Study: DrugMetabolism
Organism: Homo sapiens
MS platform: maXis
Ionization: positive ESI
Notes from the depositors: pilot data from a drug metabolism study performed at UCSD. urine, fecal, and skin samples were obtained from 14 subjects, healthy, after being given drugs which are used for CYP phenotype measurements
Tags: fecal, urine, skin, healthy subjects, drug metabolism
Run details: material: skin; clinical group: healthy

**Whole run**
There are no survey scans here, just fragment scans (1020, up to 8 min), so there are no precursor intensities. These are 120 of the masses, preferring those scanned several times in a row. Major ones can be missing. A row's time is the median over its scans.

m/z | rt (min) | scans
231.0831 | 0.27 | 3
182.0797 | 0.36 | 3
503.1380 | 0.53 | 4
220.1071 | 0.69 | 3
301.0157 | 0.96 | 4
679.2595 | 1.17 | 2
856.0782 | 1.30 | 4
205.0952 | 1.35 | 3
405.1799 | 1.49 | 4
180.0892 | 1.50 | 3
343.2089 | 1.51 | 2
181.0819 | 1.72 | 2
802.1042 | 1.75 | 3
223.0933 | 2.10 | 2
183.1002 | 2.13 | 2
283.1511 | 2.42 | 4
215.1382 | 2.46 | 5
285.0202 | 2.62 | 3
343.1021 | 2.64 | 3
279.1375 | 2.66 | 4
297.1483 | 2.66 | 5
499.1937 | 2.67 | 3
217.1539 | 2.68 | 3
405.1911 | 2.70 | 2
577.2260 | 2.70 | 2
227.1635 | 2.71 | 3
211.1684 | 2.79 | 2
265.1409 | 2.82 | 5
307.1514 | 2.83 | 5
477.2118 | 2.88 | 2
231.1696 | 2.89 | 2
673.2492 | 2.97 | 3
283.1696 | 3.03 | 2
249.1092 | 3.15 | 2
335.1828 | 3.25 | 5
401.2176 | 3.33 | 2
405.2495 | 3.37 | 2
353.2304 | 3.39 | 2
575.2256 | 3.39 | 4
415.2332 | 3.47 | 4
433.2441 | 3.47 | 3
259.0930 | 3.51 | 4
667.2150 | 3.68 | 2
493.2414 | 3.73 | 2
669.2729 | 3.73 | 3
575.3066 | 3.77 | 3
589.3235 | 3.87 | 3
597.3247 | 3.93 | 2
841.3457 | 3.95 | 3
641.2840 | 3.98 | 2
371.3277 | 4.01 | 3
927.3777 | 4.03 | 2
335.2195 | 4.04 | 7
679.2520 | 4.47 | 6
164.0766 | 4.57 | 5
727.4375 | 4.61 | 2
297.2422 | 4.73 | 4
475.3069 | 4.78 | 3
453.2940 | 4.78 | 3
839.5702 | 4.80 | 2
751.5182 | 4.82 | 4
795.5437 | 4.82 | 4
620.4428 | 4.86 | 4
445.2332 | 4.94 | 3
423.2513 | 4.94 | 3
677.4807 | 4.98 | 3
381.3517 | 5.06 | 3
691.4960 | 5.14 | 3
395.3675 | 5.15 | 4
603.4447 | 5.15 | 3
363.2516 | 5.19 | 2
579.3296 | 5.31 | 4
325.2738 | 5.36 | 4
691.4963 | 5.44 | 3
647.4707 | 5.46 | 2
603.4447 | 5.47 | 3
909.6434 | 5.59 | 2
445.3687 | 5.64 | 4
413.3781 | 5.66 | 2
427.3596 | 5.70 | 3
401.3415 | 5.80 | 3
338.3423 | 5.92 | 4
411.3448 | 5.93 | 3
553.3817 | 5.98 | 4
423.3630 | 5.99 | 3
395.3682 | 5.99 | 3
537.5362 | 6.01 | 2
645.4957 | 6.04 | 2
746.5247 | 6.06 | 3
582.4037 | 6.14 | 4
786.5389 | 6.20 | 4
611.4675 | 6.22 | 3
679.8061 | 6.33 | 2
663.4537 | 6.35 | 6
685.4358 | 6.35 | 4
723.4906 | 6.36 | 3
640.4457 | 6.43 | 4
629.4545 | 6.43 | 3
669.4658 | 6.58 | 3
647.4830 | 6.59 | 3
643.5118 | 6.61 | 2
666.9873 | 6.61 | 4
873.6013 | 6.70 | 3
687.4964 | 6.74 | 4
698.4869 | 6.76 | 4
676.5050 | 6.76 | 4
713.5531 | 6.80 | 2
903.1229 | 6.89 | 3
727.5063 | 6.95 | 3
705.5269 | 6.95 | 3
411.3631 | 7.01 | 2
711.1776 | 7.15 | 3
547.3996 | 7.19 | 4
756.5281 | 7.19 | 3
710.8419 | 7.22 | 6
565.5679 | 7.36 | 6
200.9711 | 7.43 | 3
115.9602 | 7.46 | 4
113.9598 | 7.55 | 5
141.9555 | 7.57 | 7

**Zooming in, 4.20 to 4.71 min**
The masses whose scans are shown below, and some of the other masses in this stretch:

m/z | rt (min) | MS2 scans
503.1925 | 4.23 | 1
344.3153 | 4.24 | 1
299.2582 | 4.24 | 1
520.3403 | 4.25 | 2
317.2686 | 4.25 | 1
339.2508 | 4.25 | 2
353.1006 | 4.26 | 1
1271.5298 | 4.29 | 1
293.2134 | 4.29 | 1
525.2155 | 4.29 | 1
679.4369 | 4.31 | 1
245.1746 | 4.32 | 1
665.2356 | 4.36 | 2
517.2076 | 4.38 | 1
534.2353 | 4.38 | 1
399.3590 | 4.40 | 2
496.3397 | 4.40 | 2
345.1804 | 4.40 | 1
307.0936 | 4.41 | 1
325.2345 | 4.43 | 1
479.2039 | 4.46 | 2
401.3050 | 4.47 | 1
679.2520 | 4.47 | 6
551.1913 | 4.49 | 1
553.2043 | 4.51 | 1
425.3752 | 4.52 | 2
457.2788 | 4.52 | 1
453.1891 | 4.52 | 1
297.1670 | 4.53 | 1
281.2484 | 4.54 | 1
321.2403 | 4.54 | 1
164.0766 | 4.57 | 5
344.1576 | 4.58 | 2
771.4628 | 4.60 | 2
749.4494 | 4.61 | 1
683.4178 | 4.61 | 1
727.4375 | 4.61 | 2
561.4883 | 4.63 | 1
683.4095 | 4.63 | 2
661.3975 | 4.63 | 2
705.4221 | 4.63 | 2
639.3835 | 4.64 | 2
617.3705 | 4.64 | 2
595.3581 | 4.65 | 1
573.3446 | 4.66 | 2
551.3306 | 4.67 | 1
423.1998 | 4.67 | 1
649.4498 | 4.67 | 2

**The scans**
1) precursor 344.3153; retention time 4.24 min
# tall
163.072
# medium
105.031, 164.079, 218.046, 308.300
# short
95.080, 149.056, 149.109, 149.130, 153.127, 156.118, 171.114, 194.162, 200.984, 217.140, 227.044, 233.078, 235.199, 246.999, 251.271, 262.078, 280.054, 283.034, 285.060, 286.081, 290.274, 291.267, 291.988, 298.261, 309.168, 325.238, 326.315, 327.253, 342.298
Ion formula probably C20H42NO3+. Much of the strong signal is not assigned to this ion.

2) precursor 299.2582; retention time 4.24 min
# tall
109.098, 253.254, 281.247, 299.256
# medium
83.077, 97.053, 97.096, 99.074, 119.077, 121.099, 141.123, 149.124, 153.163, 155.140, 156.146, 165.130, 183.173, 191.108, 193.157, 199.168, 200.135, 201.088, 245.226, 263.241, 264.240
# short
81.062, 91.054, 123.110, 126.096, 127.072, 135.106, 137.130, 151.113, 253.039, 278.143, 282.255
[M+H]+ of C18H34O3; a weak lead is FA 18:1+1O, CCCCCCCCC1OC1CCCCCCCC(=O)O or something close to it.

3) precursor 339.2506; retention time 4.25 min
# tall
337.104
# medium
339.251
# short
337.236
Ion formula probably C18H36NaO4+. A better scan would help confirm this. Much of the strong signal is not assigned to this ion.

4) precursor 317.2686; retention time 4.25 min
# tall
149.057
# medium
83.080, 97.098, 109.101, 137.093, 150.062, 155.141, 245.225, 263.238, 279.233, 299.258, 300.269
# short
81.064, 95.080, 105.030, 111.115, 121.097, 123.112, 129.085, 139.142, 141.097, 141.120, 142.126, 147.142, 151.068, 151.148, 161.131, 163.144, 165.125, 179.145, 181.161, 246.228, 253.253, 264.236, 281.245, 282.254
Ion formula probably C18H37O4+. A better scan would help confirm this. Much of the strong signal is not assigned to this ion.

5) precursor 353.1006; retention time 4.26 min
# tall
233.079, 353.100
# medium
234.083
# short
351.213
C18H18NaO6+; most likely C18H18O6 as [M+Na]+. No structure assigned. A better scan would help confirm this. (p = 0.84).
Possible structures for C18H18O6 [M+Na]+ (probability):
  O=C(OCCOCCOC(=O)c1ccccc1O)c1ccccc1 (in silico) 18%
  other 82%

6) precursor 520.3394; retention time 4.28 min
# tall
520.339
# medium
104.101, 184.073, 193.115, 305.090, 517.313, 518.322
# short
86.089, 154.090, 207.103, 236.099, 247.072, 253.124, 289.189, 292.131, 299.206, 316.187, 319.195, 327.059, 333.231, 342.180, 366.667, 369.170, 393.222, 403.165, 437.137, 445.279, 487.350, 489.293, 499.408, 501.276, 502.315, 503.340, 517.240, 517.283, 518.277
Ion formula probably C26H51NO7P+.

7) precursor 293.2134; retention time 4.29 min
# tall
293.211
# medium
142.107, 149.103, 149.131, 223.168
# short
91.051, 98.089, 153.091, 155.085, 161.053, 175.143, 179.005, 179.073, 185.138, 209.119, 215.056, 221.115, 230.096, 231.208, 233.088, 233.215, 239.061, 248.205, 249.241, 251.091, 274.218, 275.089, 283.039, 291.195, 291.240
Ion formula probably C18H29O3+. A better scan would help confirm this.

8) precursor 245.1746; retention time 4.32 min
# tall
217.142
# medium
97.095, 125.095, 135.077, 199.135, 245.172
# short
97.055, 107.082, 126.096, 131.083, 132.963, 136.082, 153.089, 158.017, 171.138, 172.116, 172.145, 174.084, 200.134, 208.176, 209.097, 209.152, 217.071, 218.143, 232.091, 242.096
Tentatively Diethyl azelate, CCOC(=O)CCCCCCCC(=O)OCC (C13H24O4, [M+H]+). (p = 0.60). Likely class: Fatty Acyls.
Fragment ions:
  m/z 125.095 C8H13O+
  m/z 171.138 C10H19O2+ (loss of C3H6O2)
  m/z 209.152 C13H21O2+ (loss of 2 H2O)
  m/z 217.142 C11H21O4+ (loss of C2H4)
  m/z 245.172 C13H25O4+ (precursor)
Possible structures for C13H24O4 [M+H]+ (probability):
  Diethyl azelate, CCOC(=O)CCCCCCCC(=O)OCC 60%
  other 40%

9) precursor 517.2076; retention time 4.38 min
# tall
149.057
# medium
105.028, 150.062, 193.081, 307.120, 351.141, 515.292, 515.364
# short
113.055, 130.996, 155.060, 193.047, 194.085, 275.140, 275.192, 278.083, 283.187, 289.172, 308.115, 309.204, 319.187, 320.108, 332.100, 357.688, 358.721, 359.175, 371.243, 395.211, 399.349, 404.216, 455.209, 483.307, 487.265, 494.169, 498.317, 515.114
Ion formula probably C27H33O10+. A better scan would help confirm this. Much of the strong signal is not assigned to this ion.

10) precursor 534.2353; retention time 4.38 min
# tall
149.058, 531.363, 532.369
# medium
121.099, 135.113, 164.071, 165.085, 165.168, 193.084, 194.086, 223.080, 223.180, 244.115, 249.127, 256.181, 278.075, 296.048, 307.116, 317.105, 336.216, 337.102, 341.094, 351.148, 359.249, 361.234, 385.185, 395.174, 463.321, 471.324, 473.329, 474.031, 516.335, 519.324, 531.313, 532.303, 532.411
Ion formula C27H36NO10+; adduct and structure open. A better scan would help confirm this.

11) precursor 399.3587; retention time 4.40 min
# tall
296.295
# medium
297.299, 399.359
[M+H]+ of C23H46N2O3; probably pendecamaine, CCCCCCCCCCCCCCCC(=O)NCCC[N+](C)(C)CC(=O)[O-] or a near isomer. (p = 0.80). Likely class: Carboxylic acids and derivatives.
Fragment ions:
  m/z 296.295 C19H38NO+
  m/z 399.359 C23H47N2O3+ (precursor)

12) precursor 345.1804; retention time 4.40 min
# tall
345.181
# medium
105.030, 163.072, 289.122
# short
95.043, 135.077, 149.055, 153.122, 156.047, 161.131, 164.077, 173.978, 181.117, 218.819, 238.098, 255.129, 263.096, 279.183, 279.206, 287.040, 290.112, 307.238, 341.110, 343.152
Ion formula probably C19H25N2O4+. A better scan would help confirm this.

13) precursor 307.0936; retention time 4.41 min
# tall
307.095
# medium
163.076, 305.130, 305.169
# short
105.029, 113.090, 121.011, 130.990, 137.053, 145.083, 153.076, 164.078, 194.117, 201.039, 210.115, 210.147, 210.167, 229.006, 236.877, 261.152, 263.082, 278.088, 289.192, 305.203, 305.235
Ion formula probably C17H16NaO4+. A better scan would help confirm this.

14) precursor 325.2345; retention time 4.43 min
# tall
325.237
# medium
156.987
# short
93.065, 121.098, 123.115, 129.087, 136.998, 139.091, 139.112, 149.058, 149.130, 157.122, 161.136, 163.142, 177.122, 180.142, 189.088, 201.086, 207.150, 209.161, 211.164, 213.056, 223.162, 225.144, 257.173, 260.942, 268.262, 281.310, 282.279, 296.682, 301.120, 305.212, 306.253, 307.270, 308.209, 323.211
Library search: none. Formula: undetermined. Neutral losses: C5H8 to 257.173. Small ions: 163.142 C7H19N2O2+, 139.112 C9H15O+.

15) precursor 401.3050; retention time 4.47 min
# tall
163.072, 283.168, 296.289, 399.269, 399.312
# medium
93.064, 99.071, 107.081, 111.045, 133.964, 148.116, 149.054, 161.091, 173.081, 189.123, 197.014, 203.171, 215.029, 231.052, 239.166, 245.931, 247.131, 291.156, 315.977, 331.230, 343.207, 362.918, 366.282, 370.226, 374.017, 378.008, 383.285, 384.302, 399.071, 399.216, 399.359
Ion formula probably C26H41O3+. A better scan would help confirm this.

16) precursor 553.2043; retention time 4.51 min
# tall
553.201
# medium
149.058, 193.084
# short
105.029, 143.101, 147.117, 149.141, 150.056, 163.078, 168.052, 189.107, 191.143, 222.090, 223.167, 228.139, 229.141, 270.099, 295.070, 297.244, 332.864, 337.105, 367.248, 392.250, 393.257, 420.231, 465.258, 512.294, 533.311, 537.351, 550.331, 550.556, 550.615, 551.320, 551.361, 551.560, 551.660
Ion formula probably C28H34NaO10+. (p = 0.57).
Fragment ions:
  m/z 105.029 C5H6NaO+
  m/z 147.117 C11H15+
  m/z 191.143 C13H19O+
  m/z 553.201 C28H34NaO10+ (precursor)
Possible structures for C28H34O10 [M+Na]+ (probability):
  bis[2-(2-benzoyloxyethoxy)ethyl] hexanedioate, O=C(CCCCC(=O)OCCOCCOC(=O)c1ccccc1)OCCOCCOC(=O)c1ccccc1 21%
  other 79%

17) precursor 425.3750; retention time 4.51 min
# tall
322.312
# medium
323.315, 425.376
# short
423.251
[M+H]+ of C25H48N2O3; a weak lead is CCCCCCCCC=CCCCCCCCC(=O)NCCC[N+](C)(C)CC(=O)[O-] or something close to it. (p = 0.68).
Fragment ions:
  m/z 322.312 C21H40NO+
  m/z 425.376 C25H49N2O3+ (precursor)

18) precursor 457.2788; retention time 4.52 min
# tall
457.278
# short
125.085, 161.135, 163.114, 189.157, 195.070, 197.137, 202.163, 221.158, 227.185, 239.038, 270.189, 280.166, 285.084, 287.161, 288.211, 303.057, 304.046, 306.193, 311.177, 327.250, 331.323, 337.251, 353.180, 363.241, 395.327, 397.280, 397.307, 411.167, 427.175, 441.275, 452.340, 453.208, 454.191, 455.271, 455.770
Ion formula probably C22H42NaO8+. This ion alone may not settle the call.

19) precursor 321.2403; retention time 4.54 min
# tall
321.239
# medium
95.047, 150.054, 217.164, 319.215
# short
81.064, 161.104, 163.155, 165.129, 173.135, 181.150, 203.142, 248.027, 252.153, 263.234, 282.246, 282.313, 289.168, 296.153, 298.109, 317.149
Ion formula probably C20H33O3+. A better scan would help confirm this.

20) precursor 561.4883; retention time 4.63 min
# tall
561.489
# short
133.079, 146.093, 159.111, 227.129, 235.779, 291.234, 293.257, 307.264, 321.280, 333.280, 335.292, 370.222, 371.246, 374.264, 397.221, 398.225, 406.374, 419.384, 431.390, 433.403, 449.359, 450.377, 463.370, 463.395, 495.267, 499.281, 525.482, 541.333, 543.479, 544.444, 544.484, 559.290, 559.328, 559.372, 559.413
Ion formula probably C36H65O4+. A better scan would help confirm this.

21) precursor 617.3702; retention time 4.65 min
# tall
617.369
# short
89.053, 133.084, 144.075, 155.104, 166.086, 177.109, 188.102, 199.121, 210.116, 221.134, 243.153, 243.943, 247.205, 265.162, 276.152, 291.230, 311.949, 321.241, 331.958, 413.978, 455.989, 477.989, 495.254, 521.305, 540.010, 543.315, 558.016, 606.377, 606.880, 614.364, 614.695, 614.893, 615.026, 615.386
Ion formula probably C28H57O14+. A better scan would help confirm this.

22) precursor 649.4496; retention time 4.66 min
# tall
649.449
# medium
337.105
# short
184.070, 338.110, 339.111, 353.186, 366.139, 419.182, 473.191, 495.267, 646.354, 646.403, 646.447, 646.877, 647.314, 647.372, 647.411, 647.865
Ion formula probably C32H66NaO11+. This ion alone may not settle the call.

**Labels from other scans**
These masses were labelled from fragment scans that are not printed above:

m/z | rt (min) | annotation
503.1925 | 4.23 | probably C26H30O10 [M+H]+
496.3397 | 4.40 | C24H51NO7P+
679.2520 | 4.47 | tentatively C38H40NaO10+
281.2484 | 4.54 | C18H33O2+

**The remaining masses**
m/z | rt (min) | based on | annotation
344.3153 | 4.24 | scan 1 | tentatively C20H42NO3+ (the spectrum may be mixed)
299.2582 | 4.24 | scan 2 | tentatively FA 18:1+1O or an isomer, C18H34O3 [M+H]+
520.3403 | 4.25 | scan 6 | tentatively C26H51NO7P+
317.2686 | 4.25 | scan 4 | tentatively C18H37O4+ (the spectrum may be mixed)
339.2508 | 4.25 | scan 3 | tentatively C18H36NaO4+ (the spectrum may be mixed)
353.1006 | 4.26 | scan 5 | probably C18H18O6 [M+Na]+
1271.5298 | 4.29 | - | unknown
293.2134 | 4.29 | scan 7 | tentatively C18H29O3+
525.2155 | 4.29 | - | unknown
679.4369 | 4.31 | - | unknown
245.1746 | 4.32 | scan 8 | tentatively Diethyl azelate, C13H24O4 [M+H]+, usually a lab contaminant
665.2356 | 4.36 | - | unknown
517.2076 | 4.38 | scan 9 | tentatively C27H33O10+ (the spectrum may be mixed)
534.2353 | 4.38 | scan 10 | probably C27H36NO10+
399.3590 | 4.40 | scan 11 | likely pendecamaine or an isomer, C23H46N2O3 [M+H]+, usually a lab contaminant
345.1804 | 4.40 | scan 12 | tentatively C19H25N2O4+
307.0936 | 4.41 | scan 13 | tentatively C17H16NaO4+
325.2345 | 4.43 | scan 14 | unknown
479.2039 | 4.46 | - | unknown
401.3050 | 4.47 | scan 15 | tentatively C26H41O3+
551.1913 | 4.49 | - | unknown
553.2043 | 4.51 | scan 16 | tentatively C28H34NaO10+
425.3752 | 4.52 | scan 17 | tentatively CCCCCCCCC=CCCCCCCCC(=O)NCCC[N+](C)(C)CC(=O)[O-] or an isomer, C25H48N2O3 [M+H]+, usually a lab contaminant
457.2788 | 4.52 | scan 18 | tentatively C22H42NaO8+
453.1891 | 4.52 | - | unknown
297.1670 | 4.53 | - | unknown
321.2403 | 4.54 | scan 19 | tentatively C20H33O3+
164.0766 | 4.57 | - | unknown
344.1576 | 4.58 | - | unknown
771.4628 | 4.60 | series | likely an ethoxylated polymer, in a series with steps of C2H4O
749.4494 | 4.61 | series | likely an ethoxylated polymer, in a series with steps of C2H4O
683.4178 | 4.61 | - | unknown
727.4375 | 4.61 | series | likely an ethoxylated polymer, in a series with steps of C2H4O
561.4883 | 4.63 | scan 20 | tentatively C36H65O4+
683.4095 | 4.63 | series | likely an ethoxylated polymer, in a series with steps of C2H4O
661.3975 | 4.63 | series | likely an ethoxylated polymer, in a series with steps of C2H4O
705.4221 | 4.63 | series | likely an ethoxylated polymer, in a series with steps of C2H4O
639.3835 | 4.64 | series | likely an ethoxylated polymer, in a series with steps of C2H4O
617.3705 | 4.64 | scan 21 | tentatively C28H57O14+, in a PEG-type series, so probably a contaminant
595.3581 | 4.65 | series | likely an ethoxylated polymer, in a series with steps of C2H4O
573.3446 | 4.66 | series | likely an ethoxylated polymer, in a series with steps of C2H4O
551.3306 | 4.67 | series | likely an ethoxylated polymer, in a series with steps of C2H4O
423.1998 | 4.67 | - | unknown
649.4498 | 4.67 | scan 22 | tentatively C32H66NaO11+